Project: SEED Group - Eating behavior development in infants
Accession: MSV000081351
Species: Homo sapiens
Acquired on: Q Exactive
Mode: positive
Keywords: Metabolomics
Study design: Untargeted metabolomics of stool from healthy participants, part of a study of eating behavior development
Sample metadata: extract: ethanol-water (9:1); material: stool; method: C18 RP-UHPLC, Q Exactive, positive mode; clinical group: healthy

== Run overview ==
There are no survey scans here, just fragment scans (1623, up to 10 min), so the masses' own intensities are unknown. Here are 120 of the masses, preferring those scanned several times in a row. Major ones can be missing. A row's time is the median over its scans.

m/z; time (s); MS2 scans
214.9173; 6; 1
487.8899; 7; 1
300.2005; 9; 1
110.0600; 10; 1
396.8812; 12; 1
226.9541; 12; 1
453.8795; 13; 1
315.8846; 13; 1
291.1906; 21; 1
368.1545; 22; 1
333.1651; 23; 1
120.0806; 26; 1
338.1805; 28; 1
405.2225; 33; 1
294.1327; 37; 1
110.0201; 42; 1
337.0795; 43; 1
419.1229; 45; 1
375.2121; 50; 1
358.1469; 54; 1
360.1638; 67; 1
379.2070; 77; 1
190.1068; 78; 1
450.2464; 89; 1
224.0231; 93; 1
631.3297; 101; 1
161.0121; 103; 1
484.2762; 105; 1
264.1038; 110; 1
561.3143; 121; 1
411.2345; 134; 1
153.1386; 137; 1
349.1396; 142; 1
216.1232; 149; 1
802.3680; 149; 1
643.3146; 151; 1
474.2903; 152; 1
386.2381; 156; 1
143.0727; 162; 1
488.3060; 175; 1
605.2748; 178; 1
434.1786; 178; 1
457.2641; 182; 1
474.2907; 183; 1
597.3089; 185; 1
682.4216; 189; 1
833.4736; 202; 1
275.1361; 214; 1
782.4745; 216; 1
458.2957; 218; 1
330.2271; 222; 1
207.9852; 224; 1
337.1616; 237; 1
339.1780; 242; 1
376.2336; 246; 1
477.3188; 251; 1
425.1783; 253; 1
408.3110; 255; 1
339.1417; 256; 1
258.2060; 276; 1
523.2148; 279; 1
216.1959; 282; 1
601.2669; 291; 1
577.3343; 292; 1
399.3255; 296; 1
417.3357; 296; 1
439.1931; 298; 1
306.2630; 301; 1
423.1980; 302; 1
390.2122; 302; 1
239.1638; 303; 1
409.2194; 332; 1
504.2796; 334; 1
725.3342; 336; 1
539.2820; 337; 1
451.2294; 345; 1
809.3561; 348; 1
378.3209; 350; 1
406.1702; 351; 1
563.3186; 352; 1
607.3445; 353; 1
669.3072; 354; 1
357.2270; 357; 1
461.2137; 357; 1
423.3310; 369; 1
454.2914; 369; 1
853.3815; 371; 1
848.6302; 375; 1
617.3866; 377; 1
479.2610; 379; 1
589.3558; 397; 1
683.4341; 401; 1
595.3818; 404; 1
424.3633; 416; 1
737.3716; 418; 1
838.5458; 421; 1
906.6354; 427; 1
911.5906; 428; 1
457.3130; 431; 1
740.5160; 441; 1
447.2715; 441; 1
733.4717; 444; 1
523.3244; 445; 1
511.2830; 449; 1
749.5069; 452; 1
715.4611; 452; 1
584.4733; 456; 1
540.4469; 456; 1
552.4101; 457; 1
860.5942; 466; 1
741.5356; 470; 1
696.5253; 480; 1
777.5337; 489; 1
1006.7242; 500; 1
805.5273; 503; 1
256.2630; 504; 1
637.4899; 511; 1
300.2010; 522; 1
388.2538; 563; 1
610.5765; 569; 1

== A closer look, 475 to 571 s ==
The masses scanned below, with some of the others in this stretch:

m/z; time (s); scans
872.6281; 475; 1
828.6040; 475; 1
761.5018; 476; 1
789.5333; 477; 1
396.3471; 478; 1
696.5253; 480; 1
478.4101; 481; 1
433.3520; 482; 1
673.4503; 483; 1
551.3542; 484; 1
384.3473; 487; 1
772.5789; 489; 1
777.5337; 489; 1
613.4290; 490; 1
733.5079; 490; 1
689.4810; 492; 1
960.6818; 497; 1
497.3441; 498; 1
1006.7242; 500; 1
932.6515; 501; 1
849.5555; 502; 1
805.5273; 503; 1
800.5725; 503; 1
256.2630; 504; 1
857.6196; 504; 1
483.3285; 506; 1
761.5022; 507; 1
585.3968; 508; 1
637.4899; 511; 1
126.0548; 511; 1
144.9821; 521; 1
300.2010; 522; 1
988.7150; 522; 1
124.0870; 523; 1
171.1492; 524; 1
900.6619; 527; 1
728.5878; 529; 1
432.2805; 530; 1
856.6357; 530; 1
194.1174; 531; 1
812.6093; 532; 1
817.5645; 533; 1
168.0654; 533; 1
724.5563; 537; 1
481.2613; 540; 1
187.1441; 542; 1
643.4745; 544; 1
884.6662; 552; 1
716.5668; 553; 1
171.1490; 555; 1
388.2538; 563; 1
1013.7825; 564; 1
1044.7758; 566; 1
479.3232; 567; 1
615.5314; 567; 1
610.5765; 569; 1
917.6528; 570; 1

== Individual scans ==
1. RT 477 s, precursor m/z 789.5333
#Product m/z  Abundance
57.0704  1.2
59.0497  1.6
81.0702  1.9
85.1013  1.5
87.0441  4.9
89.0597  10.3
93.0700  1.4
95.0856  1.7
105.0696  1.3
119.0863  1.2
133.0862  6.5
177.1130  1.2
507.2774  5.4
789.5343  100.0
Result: Likely formula C40H78O13 ([M+Na]+, ion C40H78NaO13+). Another ion of the same compound would help confirm this.
Peak assignments:
789.5343: precursor
507.2774: C22H44NaO11+
177.1130: C8H17O4+
119.0863: C9H11+
105.0696: C8H9+
95.0856: C7H11+
93.0700: C7H9+
89.0597: C4H9O2+
87.0441: C4H7O2+
85.1013: C6H13+
81.0702: C6H9+
59.0497: C3H7O+
57.0704: C4H9+

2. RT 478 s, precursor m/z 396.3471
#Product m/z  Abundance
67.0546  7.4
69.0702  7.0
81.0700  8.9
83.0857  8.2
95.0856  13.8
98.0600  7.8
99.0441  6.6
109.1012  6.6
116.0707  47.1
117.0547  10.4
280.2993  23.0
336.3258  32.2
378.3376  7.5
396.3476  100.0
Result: Composition C24H46NO3+; not identified further.
Peak assignments:
396.3476: precursor
378.3376: C24H44NO2+ (H2O lost)
336.3258: C22H42NO+ (C2H4O2 lost)
280.2993: C19H38N+ (C5H8O3 lost)
117.0547: C5H9O3+
116.0707: C5H10NO2+
109.1012: C8H13+
99.0441: C5H7O2+
98.0600: C5H8NO+
95.0856: C7H11+
83.0857: C6H11+
81.0700: C6H9+
69.0702: C5H9+
67.0546: C5H7+

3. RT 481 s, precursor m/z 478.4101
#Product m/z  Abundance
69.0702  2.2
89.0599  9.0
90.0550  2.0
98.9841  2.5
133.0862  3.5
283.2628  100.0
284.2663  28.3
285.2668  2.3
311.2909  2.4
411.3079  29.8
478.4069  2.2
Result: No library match. Formula candidates: C26H56NO6+ 0.10. By mass alone: 89.0599 C4H9O2+.

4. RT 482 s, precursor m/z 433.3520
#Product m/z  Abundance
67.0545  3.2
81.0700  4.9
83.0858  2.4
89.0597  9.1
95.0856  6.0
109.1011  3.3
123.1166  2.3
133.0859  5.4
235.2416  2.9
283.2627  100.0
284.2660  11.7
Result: [M+H]+ of C24H48O6; a weak lead is 2-[2-[2-(2-hydroxyethoxy)ethoxy]ethoxy]ethyl hexadecanoate, CCCCCCCCCCCCCCCC(=O)OCCOCCOCCOCCO or something close to it.
Peak assignments:
283.2627: C18H35O2+ (C6H14O4 lost)
95.0856: C7H11+
81.0700: C6H9+

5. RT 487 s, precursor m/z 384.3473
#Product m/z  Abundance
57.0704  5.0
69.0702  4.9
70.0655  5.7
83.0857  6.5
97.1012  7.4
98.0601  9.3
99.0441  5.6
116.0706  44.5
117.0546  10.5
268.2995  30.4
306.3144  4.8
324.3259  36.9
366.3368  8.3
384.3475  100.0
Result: Likely formula C23H45NO3 ([M+H]+, ion C23H46NO3+).
Peak assignments:
384.3475: precursor
366.3368: C23H44NO2+ (H2O lost)
324.3259: C21H42NO+ (C2H4O2 lost)
306.3144: C21H40N+ (C2H6O3 lost)
268.2995: C18H38N+ (C5H8O3 lost)
117.0546: C5H9O3+
116.0706: C5H10NO2+
99.0441: C5H7O2+
98.0601: C5H8NO+
97.1012: C7H13+
83.0857: C6H11+
70.0655: C4H8N+
69.0702: C5H9+
57.0704: C4H9+

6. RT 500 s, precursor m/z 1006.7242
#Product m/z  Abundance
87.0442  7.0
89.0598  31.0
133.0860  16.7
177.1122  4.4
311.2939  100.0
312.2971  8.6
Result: Likely formula C50H100O18 ([M+NH4]+, ion C50H104NO18+).
Peak assignments:
311.2939: C20H39O2+
177.1122: C8H17O4+
89.0598: C4H9O2+
87.0442: C4H7O2+
Ranked candidates for C50H100O18 [M+NH4]+:
CCCCCCCCCCCCCCCCCC(=O)OCCOCCOCCOCCOCCOCCOCCOCCOCCOCCOCCOCCOCCOCCOCCOCCO (in silico) (21%)
none of these (79%)

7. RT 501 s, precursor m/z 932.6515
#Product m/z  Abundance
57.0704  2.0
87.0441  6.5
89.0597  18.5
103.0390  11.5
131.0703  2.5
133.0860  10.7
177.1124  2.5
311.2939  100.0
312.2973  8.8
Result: Likely formula C46H90O17 ([M+NH4]+, ion C46H94NO17+).
Peak assignments:
311.2939: C20H39O2+
103.0390: C4H7O3+
89.0597: C4H9O2+
87.0441: C4H7O2+
Ranked candidates for C46H90O17 [M+NH4]+:
CCCCCCCCCCCCCCCCCC(=O)OCCOCCOCCOCCOCCOCCOCCOCCOCCOCCOCCOCCOCCOCC(=O)O (in silico) (19%)
none of these (81%)

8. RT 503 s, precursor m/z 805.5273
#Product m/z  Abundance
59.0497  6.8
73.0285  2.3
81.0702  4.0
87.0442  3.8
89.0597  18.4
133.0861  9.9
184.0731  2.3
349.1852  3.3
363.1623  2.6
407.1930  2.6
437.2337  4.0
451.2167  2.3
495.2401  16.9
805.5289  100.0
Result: Likely formula C40H78O14 ([M+Na]+, ion C40H78NaO14+).
Peak assignments:
805.5289: precursor
495.2401: C20H40NaO12+
451.2167: C20H35O11+
437.2337: C27H33O5+
363.1623: C14H28NaO9+
349.1852: C16H29O8+
89.0597: C4H9O2+
87.0442: C4H7O2+
81.0702: C6H9+
73.0285: C3H5O2+
59.0497: C3H7O+
Ranked candidates for C40H78O14 [M+Na]+:
CCCCCCCCCCCCCCCCCC(=O)OCCOCCOCCOCCOCCOCCOCCOCCOCCOCCOCC(=O)O (48%)
none of these (52%)

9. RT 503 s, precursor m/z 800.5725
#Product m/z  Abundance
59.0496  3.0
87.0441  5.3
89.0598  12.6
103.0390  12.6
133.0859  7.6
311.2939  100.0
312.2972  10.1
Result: Elutes with scan 8, and the two masses fit one molecule, C40H78O14, as [M+Na]+ there and [M+NH4]+ here. Likely CCCCCCCCCCCCCCCCCC(=O)OCCOCCOCCOCCOCCOCCOCCOCCOCCOCCOCC(=O)O or a close isomer (C40H78O14, [M+NH4]+).
Peak assignments:
311.2939: C20H39O2+
103.0390: C4H7O3+
89.0598: C4H9O2+
87.0441: C4H7O2+

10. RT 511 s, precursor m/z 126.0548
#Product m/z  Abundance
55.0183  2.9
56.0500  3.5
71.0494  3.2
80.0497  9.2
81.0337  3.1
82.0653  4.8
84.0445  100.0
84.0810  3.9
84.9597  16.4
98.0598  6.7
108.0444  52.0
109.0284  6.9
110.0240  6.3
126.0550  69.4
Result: Likely formula C6H7NO2 ([M+H]+, ion C6H8NO2+).
Peak assignments:
126.0550: precursor
110.0240: C5H4NO2+ (CH4 lost)
109.0284: C6H5O2+ (NH3 lost)
108.0444: C6H6NO+ (H2O lost)
98.0598: C5H8NO+ (CO lost)
84.0445: C4H6NO+ (C2H2O lost)
82.0653: C5H8N+ (CO2 lost)
80.0497: C5H6N+ (CH2O2 lost)
Ranked candidates for C6H7NO2 [M+H]+:
4-Aminocatechol, Nc1ccc(O)c(O)c1 (6%)
3-aminobenzene-1,2-diol, Nc1cccc(O)c1O (3%)
4-aminobenzene-1,3-diol, Nc1ccc(O)cc1O (3%)
none of these (88%)

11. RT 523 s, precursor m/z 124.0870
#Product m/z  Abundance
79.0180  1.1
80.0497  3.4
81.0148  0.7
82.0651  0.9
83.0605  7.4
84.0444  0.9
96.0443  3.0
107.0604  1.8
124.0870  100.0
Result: Composition C6H10N3+; not identified further.
Peak assignments:
124.0870: precursor
107.0604: C6H7N2+ (NH3 lost)
83.0605: C4H7N2+ (C2H3N lost)
82.0651: C5H8N+ (CH2N2 lost)
80.0497: C5H6N+ (CH4N2 lost)

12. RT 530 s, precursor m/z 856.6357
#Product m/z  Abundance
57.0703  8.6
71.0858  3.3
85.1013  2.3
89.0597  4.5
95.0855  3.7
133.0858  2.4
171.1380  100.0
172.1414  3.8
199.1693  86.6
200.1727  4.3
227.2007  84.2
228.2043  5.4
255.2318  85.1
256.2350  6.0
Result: Likely formula C44H86O14 ([M+NH4]+, ion C44H90NO14+).
Peak assignments:
255.2318: C16H31O2+
227.2007: C14H27O2+
199.1693: C12H23O2+
171.1380: C10H19O2+
89.0597: C4H9O2+
57.0703: C4H9+
Ranked candidates for C44H86O14 [M+NH4]+:
CCCCCCCCCCCC(=O)OCCOCCOCCOCCOCCOCCOCCOCCOCCOCCOCCOC(=O)CCCCCCCCC (25%)
CCCCCCCCCCCCCC(=O)OCCOCCOCCOCCOCCOCCOCCOCCOCCOCCOCCOC(=O)CCCCCCC (in silico) (16%)
none of these (59%)

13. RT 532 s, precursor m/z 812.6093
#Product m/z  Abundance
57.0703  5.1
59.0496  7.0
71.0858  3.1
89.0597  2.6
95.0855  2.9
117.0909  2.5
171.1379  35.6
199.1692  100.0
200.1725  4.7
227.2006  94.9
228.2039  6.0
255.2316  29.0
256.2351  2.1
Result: Likely formula C42H82O13 ([M+NH4]+, ion C42H86NO13+).
Peak assignments:
255.2316: C16H31O2+
227.2006: C14H27O2+
199.1692: C12H23O2+
171.1379: C10H19O2+
59.0496: C3H7O+
57.0703: C4H9+
Ranked candidates for C42H82O13 [M+NH4]+:
CCCCCCCCCCCC(=O)OCCOCCOCCOCCOCCOCCOCCOCCOCCOCCOC(=O)CCCCCCCCC (32%)
CCCCCCCCCCCCCC(=O)OCCOCCOCCOCCOCCOCCOCCOCCOCCOCCOC(=O)CCCCCCC (in silico) (9%)
none of these (59%)

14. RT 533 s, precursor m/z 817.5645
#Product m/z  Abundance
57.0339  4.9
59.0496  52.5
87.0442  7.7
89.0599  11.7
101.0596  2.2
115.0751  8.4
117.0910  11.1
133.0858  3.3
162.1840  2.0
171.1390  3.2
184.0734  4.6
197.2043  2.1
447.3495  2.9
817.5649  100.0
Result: Comes out with scan 13, and the two masses fit one molecule, C42H82O13, as [M+NH4]+ there and [M+Na]+ here. [M+Na]+ of C42H82O13; a weak lead is CCCCCCCCCCCC(=O)OCCOCCOCCOCCOCCOCCOCCOCCOCCOCCOC(=O)CCCCCCCCC or something close to it. A better scan would help confirm this.
Peak assignments:
817.5649: precursor
117.0910: C6H13O2+
115.0751: C6H11O2+
101.0596: C5H9O2+
89.0599: C4H9O2+
87.0442: C4H7O2+
59.0496: C3H7O+
57.0339: C3H5O+

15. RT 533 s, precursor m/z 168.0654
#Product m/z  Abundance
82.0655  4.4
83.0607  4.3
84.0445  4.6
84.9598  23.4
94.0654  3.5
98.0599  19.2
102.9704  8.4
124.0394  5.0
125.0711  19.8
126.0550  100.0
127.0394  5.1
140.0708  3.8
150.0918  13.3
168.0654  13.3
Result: Composition C8H10NO3+; not identified further.
Peak assignments:
168.0654: precursor
127.0394: C6H7O3+ (C2H3N lost)
126.0550: C6H8NO2+ (C2H2O lost)
124.0394: C6H6NO2+ (C2H4O lost)
98.0599: C5H8NO+ (C3H2O2 lost)
84.0445: C4H6NO+ (C4H4O2 lost)
82.0655: C5H8N+ (C3H2O3 lost)

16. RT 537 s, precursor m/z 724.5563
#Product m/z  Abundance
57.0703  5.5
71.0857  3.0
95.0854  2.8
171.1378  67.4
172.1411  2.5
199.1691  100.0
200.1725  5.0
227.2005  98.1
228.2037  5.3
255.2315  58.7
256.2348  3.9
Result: Likely formula C38H74O11 ([M+NH4]+, ion C38H78NO11+). Likely class: Glycerolipids.
Peak assignments:
255.2315: C16H31O2+
227.2005: C14H27O2+
199.1691: C12H23O2+
171.1378: C10H19O2+
57.0703: C4H9+
Ranked candidates for C38H74O11 [M+NH4]+:
CCCCCCCCCCCC(=O)OCCOCCOCCOCCOCCOCCOCCOCCOC(=O)CCCCCCCCC (48%)
CCCCCCCCCCCCCC(=O)OCCOCCOCCOCCOCCOCCOCCOCCOC(=O)CCCCCCC (in silico) (6%)
none of these (46%)

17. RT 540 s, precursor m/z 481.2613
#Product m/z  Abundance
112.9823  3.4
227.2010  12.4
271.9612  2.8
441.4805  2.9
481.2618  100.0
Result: [M+Na]+ of C20H42O11, probably decaethylene glycol, OCCOCCOCCOCCOCCOCCOCCOCCOCCOCCO. Another ion of the same compound would help confirm this.
Peak assignments:
481.2618: precursor
227.2010: C14H27O2+

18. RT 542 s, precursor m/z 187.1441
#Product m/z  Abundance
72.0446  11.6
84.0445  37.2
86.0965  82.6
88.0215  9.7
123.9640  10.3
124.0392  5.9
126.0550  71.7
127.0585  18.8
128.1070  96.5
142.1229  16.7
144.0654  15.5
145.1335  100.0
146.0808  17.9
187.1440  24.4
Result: Likely formula C9H18N2O2 ([M+H]+, ion C9H19N2O2+).
Peak assignments:
187.1440: precursor
145.1335: C7H17N2O+ (C2H2O lost)
142.1229: C8H16NO+ (CH3NO lost)
128.1070: C7H14NO+ (C2H5NO lost)
86.0965: C5H12N+ (C4H7NO2 lost)
84.0445: C4H6NO+ (C5H13NO lost)
72.0446: C3H6NO+ (C6H13NO lost)
Ranked candidates for C9H18N2O2 [M+H]+:
N-(5-acetamidopentyl)acetamide, CC(=O)NCCCCCNC(C)=O (23%)
none of these (77%)

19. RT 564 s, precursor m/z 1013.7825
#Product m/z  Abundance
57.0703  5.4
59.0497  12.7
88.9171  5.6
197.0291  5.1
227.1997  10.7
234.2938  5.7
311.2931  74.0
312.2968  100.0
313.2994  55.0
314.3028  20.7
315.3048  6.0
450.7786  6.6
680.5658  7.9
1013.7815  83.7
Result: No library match. No formula scored well. By mass alone: 59.0497 C3H7O+, 57.0703 C4H9+.

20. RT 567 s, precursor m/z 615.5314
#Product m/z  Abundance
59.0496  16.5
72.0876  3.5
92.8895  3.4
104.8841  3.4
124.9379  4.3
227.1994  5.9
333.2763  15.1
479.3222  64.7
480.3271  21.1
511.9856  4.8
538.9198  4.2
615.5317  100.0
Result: Composition C38H72NaO4+; not identified further. Another ion of the same compound would help confirm this.

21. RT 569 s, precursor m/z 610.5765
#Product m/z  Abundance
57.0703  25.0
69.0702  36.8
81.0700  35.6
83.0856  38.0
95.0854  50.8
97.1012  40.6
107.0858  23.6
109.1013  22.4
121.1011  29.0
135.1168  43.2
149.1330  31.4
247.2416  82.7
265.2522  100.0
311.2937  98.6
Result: [M+NH4]+ of C38H72O4; a weak lead is 2-[(Z)-octadec-9-enoyl]oxyethyl octadecanoate, CCCCCCCCC=CCCCCCCCC(=O)OCCOC(=O)CCCCCCCCCCCCCCCCC or something close to it. Likely class: Fatty Acyls.
Peak assignments:
311.2937: C20H39O2+
265.2522: C18H33O+
247.2416: C18H31+
149.1330: C11H17+
135.1168: C10H15+
121.1011: C9H13+
109.1013: C8H13+
107.0858: C8H11+
97.1012: C7H13+
95.0854: C7H11+
83.0856: C6H11+
81.0700: C6H9+
69.0702: C5H9+
57.0703: C4H9+

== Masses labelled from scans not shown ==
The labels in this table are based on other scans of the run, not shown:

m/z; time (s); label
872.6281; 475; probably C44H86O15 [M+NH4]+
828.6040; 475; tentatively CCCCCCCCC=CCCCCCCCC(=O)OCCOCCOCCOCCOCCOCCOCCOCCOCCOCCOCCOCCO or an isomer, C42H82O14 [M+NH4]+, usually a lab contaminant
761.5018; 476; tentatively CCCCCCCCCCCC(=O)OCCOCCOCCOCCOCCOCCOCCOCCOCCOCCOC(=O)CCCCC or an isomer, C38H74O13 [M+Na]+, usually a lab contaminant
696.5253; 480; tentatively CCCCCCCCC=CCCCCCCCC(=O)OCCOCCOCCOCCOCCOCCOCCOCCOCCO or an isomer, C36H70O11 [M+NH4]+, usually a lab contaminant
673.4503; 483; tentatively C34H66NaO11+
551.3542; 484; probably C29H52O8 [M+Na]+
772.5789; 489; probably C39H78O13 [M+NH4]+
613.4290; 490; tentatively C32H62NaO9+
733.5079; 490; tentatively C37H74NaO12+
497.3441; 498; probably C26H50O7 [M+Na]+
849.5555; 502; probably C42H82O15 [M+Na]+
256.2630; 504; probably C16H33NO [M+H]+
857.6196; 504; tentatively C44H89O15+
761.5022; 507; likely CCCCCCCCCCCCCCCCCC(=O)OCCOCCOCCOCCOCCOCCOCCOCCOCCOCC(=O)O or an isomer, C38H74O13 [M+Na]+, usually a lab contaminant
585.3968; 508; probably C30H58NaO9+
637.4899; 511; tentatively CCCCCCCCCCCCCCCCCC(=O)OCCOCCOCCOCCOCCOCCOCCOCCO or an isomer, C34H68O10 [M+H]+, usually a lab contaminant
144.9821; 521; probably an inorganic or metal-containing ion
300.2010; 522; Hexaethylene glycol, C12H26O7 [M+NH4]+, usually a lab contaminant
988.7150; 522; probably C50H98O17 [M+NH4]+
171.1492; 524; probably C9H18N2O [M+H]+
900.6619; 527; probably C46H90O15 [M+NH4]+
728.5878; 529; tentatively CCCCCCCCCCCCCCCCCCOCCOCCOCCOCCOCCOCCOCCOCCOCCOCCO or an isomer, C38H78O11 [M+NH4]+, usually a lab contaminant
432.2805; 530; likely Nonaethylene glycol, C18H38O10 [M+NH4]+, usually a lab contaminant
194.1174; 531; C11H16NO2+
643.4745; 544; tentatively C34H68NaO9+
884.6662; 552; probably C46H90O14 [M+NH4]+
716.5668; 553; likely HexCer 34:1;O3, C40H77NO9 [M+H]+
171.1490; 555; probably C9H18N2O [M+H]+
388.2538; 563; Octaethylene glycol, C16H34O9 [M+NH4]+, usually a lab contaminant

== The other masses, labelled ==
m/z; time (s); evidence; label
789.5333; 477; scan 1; probably C40H78O13 [M+Na]+
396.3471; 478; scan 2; C24H46NO3+
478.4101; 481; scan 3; unassigned
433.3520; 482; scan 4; tentatively 2-[2-[2-(2-hydroxyethoxy)ethoxy]ethoxy]ethyl hexadecanoate or an isomer, C24H48O6 [M+H]+, usually a lab contaminant
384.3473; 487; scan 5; probably C23H45NO3 [M+H]+
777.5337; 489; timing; probably [M+Na]+ of the molecule that gives 772.5789 (C39H78O13)
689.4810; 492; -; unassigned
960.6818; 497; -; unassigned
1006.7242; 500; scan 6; probably C50H100O18 [M+NH4]+
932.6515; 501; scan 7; probably C46H90O17 [M+NH4]+
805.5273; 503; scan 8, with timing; probably [M+Na]+ of the molecule that gives 800.5725 (C40H78O14), usually a lab contaminant
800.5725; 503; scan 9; likely CCCCCCCCCCCCCCCCCC(=O)OCCOCCOCCOCCOCCOCCOCCOCCOCCOCCOCC(=O)O or an isomer, C40H78O14 [M+NH4]+, usually a lab contaminant
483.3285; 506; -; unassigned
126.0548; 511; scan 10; probably C6H7NO2 [M+H]+
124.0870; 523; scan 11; C6H10N3+
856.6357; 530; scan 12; probably C44H86O14 [M+NH4]+
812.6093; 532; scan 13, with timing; probably [M+NH4]+ of the molecule that gives 817.5645 (C42H82O13), usually a lab contaminant
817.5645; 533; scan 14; tentatively CCCCCCCCCCCC(=O)OCCOCCOCCOCCOCCOCCOCCOCCOCCOCCOC(=O)CCCCCCCCC or an isomer, C42H82O13 [M+Na]+, usually a lab contaminant
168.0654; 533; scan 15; C8H10NO3+
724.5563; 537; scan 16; probably C38H74O11 [M+NH4]+
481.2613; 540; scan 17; likely decaethylene glycol, C20H42O11 [M+Na]+, usually a lab contaminant
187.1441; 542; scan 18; probably C9H18N2O2 [M+H]+
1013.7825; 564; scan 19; unassigned
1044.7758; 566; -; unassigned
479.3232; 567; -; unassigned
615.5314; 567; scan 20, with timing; probably [M+Na]+ of the molecule that gives 610.5765 (C38H72O4), usually a lab contaminant
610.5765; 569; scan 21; tentatively 2-[(Z)-octadec-9-enoyl]oxyethyl octadecanoate or an isomer, C38H72O4 [M+NH4]+, usually a lab contaminant
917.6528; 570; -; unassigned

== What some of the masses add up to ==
- At 489 s, 2 masses probably come from one molecule, C39H78O13: 772.5789 [M+NH4]+ and 777.5337 [M+Na]+.
- At 503 s, 2 masses probably come from one molecule, likely CCCCCCCCCCCCCCCCCC(=O)OCCOCCOCCOCCOCCOCCOCCOCCOCCOCCOCC(=O)O or an isomer (C40H78O14), usually a lab contaminant: 800.5725 [M+NH4]+ and 805.5273 [M+Na]+.
- At 533 s, 2 masses probably come from one molecule, tentatively CCCCCCCCCCCC(=O)OCCOCCOCCOCCOCCOCCOCCOCCOCCOCCOC(=O)CCCCCCCCC or an isomer (C42H82O13), usually a lab contaminant: 817.5645 [M+Na]+ and 812.6093 [M+NH4]+.
- At 569 s, 2 masses probably come from one molecule, tentatively 2-[(Z)-octadec-9-enoyl]oxyethyl octadecanoate or an isomer (C38H72O4), usually a lab contaminant: 610.5765 [M+NH4]+ and 615.5314 [M+Na]+.